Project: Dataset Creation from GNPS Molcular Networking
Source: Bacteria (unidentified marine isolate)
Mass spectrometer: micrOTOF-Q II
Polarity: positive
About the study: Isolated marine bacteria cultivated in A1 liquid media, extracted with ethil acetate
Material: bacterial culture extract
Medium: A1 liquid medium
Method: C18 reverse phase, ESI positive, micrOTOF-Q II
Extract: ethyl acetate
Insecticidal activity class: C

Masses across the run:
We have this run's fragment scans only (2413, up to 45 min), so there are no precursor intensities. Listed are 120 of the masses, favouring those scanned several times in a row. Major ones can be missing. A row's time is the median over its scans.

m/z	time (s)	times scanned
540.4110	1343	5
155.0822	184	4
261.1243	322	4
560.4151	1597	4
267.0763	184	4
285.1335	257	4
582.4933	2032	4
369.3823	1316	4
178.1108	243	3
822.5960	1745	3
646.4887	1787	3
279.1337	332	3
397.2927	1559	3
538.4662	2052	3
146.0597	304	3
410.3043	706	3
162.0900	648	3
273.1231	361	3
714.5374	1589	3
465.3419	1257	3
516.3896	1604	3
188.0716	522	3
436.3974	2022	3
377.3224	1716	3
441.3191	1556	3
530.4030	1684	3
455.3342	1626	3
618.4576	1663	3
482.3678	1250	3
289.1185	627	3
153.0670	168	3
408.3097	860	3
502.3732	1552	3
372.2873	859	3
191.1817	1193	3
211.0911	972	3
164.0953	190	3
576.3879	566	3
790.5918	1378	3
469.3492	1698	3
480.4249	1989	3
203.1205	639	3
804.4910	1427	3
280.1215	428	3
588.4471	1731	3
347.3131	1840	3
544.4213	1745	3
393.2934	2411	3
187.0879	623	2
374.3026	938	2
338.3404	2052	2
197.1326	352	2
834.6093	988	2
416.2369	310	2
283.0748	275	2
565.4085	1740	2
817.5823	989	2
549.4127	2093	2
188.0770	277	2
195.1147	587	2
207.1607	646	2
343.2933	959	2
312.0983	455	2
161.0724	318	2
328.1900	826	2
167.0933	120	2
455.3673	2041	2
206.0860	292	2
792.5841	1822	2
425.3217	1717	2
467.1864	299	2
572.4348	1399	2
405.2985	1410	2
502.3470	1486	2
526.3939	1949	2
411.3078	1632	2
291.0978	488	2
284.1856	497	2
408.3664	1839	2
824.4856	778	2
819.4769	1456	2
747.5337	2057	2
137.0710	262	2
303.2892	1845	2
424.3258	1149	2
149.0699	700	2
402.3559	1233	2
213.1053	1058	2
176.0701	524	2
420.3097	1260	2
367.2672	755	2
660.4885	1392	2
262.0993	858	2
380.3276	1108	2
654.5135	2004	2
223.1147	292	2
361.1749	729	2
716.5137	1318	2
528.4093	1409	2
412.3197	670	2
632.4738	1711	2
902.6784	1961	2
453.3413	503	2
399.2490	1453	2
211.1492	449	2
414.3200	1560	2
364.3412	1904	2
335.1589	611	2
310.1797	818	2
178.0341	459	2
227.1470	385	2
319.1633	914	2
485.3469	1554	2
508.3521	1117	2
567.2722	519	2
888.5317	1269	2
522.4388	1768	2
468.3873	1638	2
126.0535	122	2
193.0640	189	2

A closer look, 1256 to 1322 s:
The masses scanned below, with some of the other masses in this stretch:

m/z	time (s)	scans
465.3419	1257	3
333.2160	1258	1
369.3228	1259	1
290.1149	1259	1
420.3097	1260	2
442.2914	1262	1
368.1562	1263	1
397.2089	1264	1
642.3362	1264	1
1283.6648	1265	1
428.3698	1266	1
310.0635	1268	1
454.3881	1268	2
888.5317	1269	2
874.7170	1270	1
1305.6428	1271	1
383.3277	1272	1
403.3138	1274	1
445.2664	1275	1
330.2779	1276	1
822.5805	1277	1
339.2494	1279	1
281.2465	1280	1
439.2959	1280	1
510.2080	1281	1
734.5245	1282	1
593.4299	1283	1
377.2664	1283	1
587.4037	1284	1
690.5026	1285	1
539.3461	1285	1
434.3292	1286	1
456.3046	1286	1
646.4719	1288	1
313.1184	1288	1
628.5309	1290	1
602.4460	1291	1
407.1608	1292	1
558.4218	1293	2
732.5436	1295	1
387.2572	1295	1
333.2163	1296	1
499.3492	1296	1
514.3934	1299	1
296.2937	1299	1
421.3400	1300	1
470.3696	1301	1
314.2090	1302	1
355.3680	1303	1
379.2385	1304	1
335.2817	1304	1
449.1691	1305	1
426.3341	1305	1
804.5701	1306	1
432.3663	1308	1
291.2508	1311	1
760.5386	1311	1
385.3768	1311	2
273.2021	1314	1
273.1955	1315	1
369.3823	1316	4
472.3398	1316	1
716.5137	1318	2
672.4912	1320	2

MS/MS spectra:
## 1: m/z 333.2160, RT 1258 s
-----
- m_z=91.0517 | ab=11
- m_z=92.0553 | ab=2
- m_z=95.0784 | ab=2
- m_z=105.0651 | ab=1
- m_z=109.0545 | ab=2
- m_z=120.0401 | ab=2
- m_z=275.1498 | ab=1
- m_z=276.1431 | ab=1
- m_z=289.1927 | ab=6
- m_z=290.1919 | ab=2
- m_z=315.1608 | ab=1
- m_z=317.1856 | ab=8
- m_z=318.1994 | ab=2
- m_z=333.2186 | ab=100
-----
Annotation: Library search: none. Tentative formulas, best first: C19H29N2O3+, score 0.10.

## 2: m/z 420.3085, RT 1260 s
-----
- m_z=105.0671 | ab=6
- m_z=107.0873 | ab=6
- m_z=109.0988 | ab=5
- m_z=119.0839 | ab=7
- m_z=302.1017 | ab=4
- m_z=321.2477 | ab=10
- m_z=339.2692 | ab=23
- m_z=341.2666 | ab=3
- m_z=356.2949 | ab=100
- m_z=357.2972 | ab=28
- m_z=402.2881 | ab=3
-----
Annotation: Best ion formula, uncertain: C25H42NO4+. This scan alone may not settle the call.
Peaks:
  109.0988 = C8H13+
  119.0839 = C9H11+
  339.2692 = C24H35O+
  356.2949 = C24H38NO+ (CH2O2 + H2O lost)

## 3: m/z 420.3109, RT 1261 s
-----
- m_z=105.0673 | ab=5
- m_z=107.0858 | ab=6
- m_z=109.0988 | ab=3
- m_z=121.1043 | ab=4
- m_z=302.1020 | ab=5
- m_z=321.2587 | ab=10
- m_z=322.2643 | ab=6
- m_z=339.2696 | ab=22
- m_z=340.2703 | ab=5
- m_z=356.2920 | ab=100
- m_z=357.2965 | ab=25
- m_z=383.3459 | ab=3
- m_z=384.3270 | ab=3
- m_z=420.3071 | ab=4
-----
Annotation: Best ion formula, uncertain: C25H42NO4+.
Peaks:
  107.0858 = C8H11+
  321.2587 = C24H33+
  339.2696 = C24H35O+
  356.2920 = C24H38NO+ (CH2O2 + H2O lost)
  420.3071 = precursor

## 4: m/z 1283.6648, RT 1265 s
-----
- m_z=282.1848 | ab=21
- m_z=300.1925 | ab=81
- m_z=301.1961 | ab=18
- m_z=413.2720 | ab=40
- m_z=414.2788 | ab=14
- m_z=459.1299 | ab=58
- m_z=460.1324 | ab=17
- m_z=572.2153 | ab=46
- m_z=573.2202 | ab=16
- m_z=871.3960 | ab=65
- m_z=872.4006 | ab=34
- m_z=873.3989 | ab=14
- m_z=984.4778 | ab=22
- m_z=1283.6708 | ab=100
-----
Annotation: Tentatively Actinomycin Pip 2, Cc1c2oc3c(C)ccc(C(=O)NC4C(O)=NC(C(C)C)C(=O)N5CCCCC5C(=O)N(C)CC(=O)N(C)C(C(C)C)C(=O)OC4C)c3nc-2c(C(=O)NC2C(O)=NC(C(C)C)C(=O)N3CCCCC3C(=O)N(C)CC(=O)N(C)C(C(C)C)C(=O)OC2C)c(N)c1=O or a related isomer (C64H90N12O16, [M+H]+). Class: Peptidomimetics.

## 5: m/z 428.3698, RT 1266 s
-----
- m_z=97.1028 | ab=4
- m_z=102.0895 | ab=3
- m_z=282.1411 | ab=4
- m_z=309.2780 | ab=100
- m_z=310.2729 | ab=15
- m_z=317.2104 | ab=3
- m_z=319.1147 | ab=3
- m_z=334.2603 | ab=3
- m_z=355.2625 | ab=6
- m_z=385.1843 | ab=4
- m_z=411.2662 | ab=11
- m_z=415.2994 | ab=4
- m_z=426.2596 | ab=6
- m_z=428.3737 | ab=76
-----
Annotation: Best ion formula, uncertain: C25H50NO4+. This scan alone may not settle the call.
Possible structures for C25H50NO4 [M]+ (probability):
  CCCCCCCCC=CCCCCCCCC(=O)OCC[N+](C)(CCO)CCO 0.27
  other 0.73
Peaks:
  309.2780 = C20H37O2+
  310.2729 = C19H36NO2+
  428.3737 = precursor

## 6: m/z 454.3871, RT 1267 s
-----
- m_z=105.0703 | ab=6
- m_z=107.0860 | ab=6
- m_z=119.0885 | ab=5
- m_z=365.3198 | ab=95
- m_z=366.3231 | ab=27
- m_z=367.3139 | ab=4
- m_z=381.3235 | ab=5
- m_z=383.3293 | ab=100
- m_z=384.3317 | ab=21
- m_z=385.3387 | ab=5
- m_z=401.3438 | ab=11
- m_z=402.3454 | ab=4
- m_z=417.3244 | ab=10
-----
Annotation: Best ion formula, uncertain: C27H52NO4+. Class: Steroids and steroid derivatives.
Possible structures for C27H48O4 [M+NH4]+ (probability):
  Cholestane-3,7,12,25-tetrol, CC(CCCC(C)(C)O)C1CCC2C3C(O)CC4CC(O)CCC4(C)C3CC(O)C12C 0.08
  5beta-Cholestane-3alpha,7alpha,12alpha,23-tetrol, CC(C)CC(O)CC(C)C1CCC2C3C(O)CC4CC(O)CCC4(C)C3CC(O)C12C 0.05
  5beta-cholestane-3alpha,7alpha,12alpha,24-tetrol, CC(C)C(O)CCC(C)C1CCC2C3C(O)CC4CC(O)CCC4(C)C3CC(O)C12C 0.04
  5beta-cholestane-3alpha,7alpha,12alpha,26-tetrol, CC(CO)CCCC(C)C1CCC2C3C(O)CC4CC(O)CCC4(C)C3CC(O)C12C 0.03
  other 0.80
Peaks:
  105.0703 = C8H9+
  107.0860 = C8H11+
  365.3198 = C27H41+
  383.3293 = C27H43O+
  401.3438 = C27H45O2+ (2 H2O + NH3 lost)

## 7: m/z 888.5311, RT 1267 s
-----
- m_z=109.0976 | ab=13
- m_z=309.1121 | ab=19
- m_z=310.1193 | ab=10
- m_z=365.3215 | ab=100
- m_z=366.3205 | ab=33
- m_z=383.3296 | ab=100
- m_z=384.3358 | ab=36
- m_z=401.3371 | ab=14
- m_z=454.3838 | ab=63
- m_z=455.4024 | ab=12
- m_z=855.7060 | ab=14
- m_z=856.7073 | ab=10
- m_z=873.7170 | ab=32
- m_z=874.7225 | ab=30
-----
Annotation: Best ion formula, uncertain: C45H78NO16+.
Peaks:
  309.1121 = C19H17O4+
  310.1193 = C22H16NO+
  365.3215 = C27H41+
  383.3296 = C27H43O+
  401.3371 = C27H45O2+
  454.3838 = C27H52NO4+
  455.4024 = C28H55O4+

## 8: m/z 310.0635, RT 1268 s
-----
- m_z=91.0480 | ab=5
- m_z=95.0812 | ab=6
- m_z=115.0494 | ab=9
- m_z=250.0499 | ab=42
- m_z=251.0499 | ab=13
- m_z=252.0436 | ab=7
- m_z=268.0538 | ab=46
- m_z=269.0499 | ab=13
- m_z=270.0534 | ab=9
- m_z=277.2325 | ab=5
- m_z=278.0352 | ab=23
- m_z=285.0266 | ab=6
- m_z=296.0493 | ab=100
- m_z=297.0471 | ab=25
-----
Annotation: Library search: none. Formula: undetermined. Precursor loses CH4O to 278.0352, C2H2O to 268.0538.

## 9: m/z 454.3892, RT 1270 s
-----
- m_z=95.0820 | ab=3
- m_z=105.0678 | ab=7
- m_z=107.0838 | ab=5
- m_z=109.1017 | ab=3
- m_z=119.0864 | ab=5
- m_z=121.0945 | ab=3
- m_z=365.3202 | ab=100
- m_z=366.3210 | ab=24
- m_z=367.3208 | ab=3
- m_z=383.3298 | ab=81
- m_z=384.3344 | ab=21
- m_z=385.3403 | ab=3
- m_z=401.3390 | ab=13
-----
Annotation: Best ion formula, uncertain: C27H52NO4+. Class: Steroids and steroid derivatives.
Possible structures for C27H48O4 [M+NH4]+ (probability):
  Cholestane-3,7,12,25-tetrol, CC(CCCC(C)(C)O)C1CCC2C3C(O)CC4CC(O)CCC4(C)C3CC(O)C12C 0.08
  5beta-Cholestane-3alpha,7alpha,12alpha,23-tetrol, CC(C)CC(O)CC(C)C1CCC2C3C(O)CC4CC(O)CCC4(C)C3CC(O)C12C 0.05
  5beta-cholestane-3alpha,7alpha,12alpha,24-tetrol, CC(C)C(O)CCC(C)C1CCC2C3C(O)CC4CC(O)CCC4(C)C3CC(O)C12C 0.04
  5beta-cholestane-3alpha,7alpha,12alpha,26-tetrol, CC(CO)CCCC(C)C1CCC2C3C(O)CC4CC(O)CCC4(C)C3CC(O)C12C 0.03
  other 0.80
Peaks:
  105.0678 = C8H9+
  107.0838 = C8H11+
  119.0864 = C9H11+
  365.3202 = C27H41+
  383.3298 = C27H43O+
  401.3390 = C27H45O2+ (2 H2O + NH3 lost)

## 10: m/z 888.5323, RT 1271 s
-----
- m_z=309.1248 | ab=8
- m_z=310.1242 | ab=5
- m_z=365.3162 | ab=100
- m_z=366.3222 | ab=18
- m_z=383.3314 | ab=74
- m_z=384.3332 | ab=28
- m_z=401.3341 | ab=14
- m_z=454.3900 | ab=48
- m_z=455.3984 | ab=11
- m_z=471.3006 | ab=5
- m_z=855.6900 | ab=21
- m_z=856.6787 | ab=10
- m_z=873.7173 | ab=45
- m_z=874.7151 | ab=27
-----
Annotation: Best ion formula, uncertain: C45H78NO16+.
Peaks:
  309.1248 = C23H17O+
  365.3162 = C27H41+
  383.3314 = C27H43O+
  454.3900 = C27H52NO4+
  471.3006 = C36H39+

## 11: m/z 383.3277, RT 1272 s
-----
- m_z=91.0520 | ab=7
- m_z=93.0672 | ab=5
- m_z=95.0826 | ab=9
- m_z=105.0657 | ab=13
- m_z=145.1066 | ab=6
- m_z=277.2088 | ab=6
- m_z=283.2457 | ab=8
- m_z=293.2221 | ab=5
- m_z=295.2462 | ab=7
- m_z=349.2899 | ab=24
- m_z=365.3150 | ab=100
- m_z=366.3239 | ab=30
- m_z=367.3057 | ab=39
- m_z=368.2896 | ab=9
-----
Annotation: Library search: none. Tentative formulas, best first: C22H43N2O3+, score 0.88. The first would be C22H42N2O3 as [M+H]+. Assuming C22H43N2O3+: assigned ions: 365.3150 C22H41N2O2+, 105.0657 C3H9N2O2+, 93.0672 C2H9N2O2+, 91.0520 C7H7+. Precursor loses H2O to 365.3150.

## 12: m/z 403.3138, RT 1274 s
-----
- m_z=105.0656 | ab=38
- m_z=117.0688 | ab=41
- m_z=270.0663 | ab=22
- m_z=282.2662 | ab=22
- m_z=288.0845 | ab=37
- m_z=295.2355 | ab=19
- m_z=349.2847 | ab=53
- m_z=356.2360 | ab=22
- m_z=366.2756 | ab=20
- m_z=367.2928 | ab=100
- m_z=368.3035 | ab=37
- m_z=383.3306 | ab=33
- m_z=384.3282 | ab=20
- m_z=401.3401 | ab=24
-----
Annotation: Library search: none. Tentative formulas, best first: C21H43N2O5+, score 0.16. Precursor loses 2 H2O to 367.2928.

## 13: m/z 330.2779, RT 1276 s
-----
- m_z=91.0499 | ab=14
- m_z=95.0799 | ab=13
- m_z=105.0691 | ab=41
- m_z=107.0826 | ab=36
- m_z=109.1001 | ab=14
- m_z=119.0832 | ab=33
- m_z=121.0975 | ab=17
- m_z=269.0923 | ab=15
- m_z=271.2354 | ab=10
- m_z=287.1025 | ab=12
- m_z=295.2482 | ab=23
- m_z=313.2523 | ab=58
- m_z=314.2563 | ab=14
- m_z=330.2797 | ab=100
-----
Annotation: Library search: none. Tentative formulas, best first: C20H37NNaO+, score 0.13. Precursor loses NH3 to 313.2523.

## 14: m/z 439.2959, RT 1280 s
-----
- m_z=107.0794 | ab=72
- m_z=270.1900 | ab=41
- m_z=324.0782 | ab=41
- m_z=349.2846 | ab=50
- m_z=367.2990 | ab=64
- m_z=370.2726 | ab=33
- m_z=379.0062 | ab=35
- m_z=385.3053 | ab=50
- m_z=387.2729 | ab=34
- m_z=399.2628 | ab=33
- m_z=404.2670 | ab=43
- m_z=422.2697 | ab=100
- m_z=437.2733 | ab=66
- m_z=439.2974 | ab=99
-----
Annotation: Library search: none. Tentative formulas, best first: C27H39N2O3+, score 0.61. Assuming C27H39N2O3+: assigned product ions: 422.2697 C27H36NO3+, 399.2628 C24H35N2O3+, 370.2726 C24H36NO2+, 367.2990 C26H39O+, 107.0794 C3H11N2O2+. Precursor loses NH3 to 422.2697.

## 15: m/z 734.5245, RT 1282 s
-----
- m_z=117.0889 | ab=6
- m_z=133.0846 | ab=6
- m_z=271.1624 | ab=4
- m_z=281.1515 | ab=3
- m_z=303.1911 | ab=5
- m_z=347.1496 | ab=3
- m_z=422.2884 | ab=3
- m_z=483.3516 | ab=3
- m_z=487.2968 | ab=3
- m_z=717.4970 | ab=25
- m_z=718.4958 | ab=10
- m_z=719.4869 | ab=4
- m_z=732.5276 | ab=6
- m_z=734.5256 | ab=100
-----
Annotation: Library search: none. Tentative formulas, best first: C41H72N3O8+, score 0.15. Precursor loses NH3 to 717.4970.

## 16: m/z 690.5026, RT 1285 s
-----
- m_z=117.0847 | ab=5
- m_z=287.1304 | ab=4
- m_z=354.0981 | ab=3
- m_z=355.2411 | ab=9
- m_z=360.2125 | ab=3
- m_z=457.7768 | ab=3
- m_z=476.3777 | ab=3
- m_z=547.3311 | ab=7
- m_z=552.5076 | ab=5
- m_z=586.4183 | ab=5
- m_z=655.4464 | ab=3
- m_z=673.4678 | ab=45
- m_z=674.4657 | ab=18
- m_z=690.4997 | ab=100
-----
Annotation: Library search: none. Formula: undetermined. Precursor loses NH3 to 673.4678.

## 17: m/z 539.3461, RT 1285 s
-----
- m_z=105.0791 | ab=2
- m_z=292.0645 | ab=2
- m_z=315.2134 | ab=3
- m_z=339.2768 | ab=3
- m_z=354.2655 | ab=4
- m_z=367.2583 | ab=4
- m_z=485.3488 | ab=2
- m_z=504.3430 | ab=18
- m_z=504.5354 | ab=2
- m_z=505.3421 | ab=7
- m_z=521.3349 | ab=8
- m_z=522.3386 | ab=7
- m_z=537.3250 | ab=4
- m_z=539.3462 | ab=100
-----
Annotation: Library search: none. Formula: undetermined. Precursor loses H2O to 521.3349.

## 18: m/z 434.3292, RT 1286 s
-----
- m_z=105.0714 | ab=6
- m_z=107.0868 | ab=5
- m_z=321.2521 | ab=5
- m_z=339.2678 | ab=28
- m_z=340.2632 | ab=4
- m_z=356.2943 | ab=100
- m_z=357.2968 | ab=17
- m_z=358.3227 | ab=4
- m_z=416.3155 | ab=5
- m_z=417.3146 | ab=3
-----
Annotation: C26H44NO4+; most likely C26H43NO4 as [M+H]+. No structure assigned. Class: Steroids and steroid derivatives.
Peaks:
  107.0868 = C8H11+
  339.2678 = C24H35O+
  340.2632 = C23H34NO+
  356.2943 = C24H38NO+ (C2H6O3 lost)
  416.3155 = C26H42NO3+ (H2O lost)

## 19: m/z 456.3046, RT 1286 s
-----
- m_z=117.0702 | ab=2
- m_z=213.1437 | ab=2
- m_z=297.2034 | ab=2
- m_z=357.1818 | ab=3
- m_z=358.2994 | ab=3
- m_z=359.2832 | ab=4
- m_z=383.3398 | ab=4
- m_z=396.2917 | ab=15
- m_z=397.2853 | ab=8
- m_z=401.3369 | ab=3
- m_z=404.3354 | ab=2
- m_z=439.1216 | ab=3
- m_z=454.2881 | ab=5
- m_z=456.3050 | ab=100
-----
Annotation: The ion is C26H43NNaO4+. Another ion of the same compound would help confirm this.

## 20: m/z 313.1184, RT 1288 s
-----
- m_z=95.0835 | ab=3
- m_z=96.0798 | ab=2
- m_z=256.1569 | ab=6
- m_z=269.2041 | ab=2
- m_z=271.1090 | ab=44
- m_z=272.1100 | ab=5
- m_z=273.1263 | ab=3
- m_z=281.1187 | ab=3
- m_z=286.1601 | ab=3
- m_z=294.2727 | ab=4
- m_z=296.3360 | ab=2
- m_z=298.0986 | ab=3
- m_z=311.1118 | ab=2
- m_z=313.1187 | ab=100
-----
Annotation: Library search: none. Tentative formulas, best first: C17H17N2O4+, score 0.10. Precursor loses C2H2O to 271.1090.

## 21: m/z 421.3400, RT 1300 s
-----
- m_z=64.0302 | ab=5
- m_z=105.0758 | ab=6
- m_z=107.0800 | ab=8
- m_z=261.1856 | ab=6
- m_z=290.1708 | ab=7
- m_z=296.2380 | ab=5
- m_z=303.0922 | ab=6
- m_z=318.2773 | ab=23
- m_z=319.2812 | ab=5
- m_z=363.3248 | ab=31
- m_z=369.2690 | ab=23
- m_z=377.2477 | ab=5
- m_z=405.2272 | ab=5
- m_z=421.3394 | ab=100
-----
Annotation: Best ion formula, uncertain: C23H46N2NaO3+. Another ion of the same compound would help confirm this.

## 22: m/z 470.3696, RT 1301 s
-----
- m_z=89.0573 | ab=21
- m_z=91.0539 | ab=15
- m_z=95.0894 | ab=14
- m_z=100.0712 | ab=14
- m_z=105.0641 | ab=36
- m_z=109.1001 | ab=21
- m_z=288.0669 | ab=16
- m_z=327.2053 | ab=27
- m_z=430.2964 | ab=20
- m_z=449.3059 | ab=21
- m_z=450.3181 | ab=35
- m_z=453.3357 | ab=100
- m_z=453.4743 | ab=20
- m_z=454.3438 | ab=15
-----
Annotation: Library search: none. Formula: undetermined. By mass alone: 105.0641 C3H9N2O2+.

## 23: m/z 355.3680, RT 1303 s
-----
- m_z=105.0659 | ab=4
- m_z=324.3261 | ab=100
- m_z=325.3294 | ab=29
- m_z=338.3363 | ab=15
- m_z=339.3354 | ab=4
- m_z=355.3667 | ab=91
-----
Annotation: C22H47N2O+; most likely C22H46N2O as [M+H]+. No structure assigned.
Peaks:
  324.3261 = C21H42NO+ (CH5N lost)
  338.3363 = C22H44NO+ (NH3 lost)
  339.3354 = C21H43N2O+ (CH4 lost)
  355.3667 = precursor

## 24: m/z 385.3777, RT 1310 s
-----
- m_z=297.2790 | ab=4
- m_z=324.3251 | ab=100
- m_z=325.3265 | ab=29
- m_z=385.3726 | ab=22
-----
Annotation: Best ion formula, uncertain: C23H49N2O2+. This scan alone may not settle the call.
Possible structures for C23H48N2O2 [M+H]+ (probability):
  N-[3-(2-hydroxyethylamino)propyl]octadecanamide, CCCCCCCCCCCCCCCCCC(=O)NCCCNCCO 0.05
  N,N-dimethyl-3-(octadecanoylamino)propan-1-amine oxide, CCCCCCCCCCCCCCCCCC(=O)NCCC[N+](C)(C)[O-] 0.04
  CC(C)CCCCCCCCCCCCCCC(=O)NCCC[N+](C)(C)[O-] 0.04
  N-[2-(2-hydroxyethylamino)ethyl]nonadecanamide, CCCCCCCCCCCCCCCCCCC(=O)NCCNCCO 0.03
  other 0.84
Peaks:
  324.3251 = C21H42NO+ (C2H7NO lost)
  385.3726 = precursor

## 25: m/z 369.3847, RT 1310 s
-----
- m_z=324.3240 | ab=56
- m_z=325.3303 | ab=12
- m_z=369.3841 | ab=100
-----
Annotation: [M+H]+ of C23H48N2O; probably Stearamidopropyl dimethylamine, CCCCCCCCCCCCCCCCCC(=O)NCCCN(C)C or a near isomer. Class: Fatty Acyls.
Peaks:
  324.3240 = C21H42NO+ (C2H7N lost)
  369.3841 = precursor

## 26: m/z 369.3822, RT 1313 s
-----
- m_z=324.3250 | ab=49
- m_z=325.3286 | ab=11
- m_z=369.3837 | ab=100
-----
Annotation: [M+H]+ of C23H48N2O; probably Stearamidopropyl dimethylamine, CCCCCCCCCCCCCCCCCC(=O)NCCCN(C)C or a near isomer. Class: Fatty Acyls.
Peaks:
  324.3250 = C21H42NO+ (C2H7N lost)
  369.3837 = precursor

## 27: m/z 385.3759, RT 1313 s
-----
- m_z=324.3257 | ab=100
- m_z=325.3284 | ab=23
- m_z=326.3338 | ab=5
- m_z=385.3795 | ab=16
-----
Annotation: Best ion formula, uncertain: C23H49N2O2+.
Possible structures for C23H48N2O2 [M+H]+ (probability):
  N-[3-(2-hydroxyethylamino)propyl]octadecanamide, CCCCCCCCCCCCCCCCCC(=O)NCCCNCCO 0.08
  N,N-dimethyl-3-(octadecanoylamino)propan-1-amine oxide, CCCCCCCCCCCCCCCCCC(=O)NCCC[N+](C)(C)[O-] 0.06
  CC(C)CCCCCCCCCCCCCCC(=O)NCCC[N+](C)(C)[O-] 0.06
  N-[2-(2-hydroxyethylamino)ethyl]nonadecanamide, CCCCCCCCCCCCCCCCCCC(=O)NCCNCCO 0.04
  other 0.76
Peaks:
  324.3257 = C21H42NO+ (C2H7NO lost)
  385.3795 = precursor

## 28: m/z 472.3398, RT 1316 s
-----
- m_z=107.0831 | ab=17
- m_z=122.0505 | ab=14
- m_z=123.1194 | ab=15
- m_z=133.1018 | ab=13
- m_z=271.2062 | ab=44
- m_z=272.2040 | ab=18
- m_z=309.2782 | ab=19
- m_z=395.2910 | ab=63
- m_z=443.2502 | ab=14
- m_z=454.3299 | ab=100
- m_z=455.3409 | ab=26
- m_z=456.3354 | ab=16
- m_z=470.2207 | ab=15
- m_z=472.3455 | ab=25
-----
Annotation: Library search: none. Formula: undetermined. Precursor loses H2O to 454.3299.

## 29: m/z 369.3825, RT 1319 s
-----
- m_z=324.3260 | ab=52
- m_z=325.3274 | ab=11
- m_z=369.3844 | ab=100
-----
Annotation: C23H49N2O+; most likely C23H48N2O as [M+H]+. No structure assigned.
Possible structures for C23H48N2O [M+H]+ (probability):
  Stearamidopropyl dimethylamine, CCCCCCCCCCCCCCCCCC(=O)NCCCN(C)C 0.41
  N-[3-(dimethylamino)propyl]-16-methylheptadecanamide, CC(C)CCCCCCCCCCCCCCC(=O)NCCCN(C)C 0.22
  N-[1-(dimethylamino)propan-2-yl]octadecanamide, CCCCCCCCCCCCCCCCCC(=O)NC(C)CN(C)C 0.04
  N-[3-(ethylamino)propyl]octadecanamide, CCCCCCCCCCCCCCCCCC(=O)NCCCNCC 0.03
  other 0.30
Peaks:
  324.3260 = C21H42NO+ (C2H7N lost)
  369.3844 = precursor

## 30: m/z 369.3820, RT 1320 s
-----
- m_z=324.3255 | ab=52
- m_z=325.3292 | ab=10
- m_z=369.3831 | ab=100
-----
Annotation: [M+H]+ of C23H48N2O; probably Stearamidopropyl dimethylamine, CCCCCCCCCCCCCCCCCC(=O)NCCCN(C)C or a near isomer. Class: Fatty Acyls.
Peaks:
  324.3255 = C21H42NO+ (C2H7N lost)
  369.3831 = precursor

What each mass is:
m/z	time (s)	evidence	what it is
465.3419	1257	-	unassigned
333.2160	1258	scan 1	unassigned
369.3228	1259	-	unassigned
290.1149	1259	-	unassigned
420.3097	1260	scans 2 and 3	tentatively C25H42NO4+
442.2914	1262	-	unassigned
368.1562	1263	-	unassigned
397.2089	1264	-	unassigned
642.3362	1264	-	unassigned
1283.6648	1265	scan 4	tentatively Actinomycin Pip 2 or an isomer, C64H90N12O16 [M+H]+
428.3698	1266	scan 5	tentatively C25H50NO4+
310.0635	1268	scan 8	unassigned
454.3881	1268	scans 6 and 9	tentatively C27H52NO4+
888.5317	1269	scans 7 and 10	tentatively C45H78NO16+
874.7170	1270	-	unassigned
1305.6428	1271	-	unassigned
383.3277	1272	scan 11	unassigned
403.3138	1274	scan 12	unassigned
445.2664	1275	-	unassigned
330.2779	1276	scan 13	unassigned
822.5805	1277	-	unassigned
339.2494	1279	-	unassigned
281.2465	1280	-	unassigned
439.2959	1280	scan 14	unassigned
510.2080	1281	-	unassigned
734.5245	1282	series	probably a PEG-type polymer or detergent, one of a series 44.026 Da apart in neutral mass
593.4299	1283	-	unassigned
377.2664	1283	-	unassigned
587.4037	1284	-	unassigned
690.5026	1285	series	probably a PEG-type polymer or detergent, one of a series 44.026 Da apart in neutral mass
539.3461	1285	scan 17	unassigned
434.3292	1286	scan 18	probably C26H43NO4 [M+H]+
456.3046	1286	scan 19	probably C26H43NNaO4+
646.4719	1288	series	probably a PEG-type polymer or detergent, one of a series 44.026 Da apart in neutral mass
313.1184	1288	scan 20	unassigned
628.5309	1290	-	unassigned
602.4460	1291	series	probably a PEG-type polymer or detergent, one of a series 44.026 Da apart in neutral mass
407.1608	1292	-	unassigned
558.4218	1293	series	probably a PEG-type polymer or detergent, one of a series 44.026 Da apart in neutral mass
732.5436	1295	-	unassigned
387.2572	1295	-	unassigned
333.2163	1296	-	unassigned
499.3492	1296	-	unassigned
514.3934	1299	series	probably a PEG-type polymer or detergent, one of a series 44.026 Da apart in neutral mass
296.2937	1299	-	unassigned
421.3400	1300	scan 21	tentatively C23H46N2NaO3+
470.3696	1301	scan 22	unassigned
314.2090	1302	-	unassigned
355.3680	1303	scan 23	probably C22H46N2O [M+H]+
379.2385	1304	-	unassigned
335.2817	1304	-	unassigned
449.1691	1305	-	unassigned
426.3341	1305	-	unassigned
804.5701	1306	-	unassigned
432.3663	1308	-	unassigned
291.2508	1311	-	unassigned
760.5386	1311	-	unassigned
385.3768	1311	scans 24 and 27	tentatively C23H49N2O2+
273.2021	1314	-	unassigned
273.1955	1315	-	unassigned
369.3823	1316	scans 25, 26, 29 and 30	likely Stearamidopropyl dimethylamine or an isomer, C23H48N2O [M+H]+, usually a lab contaminant
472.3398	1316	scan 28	unassigned
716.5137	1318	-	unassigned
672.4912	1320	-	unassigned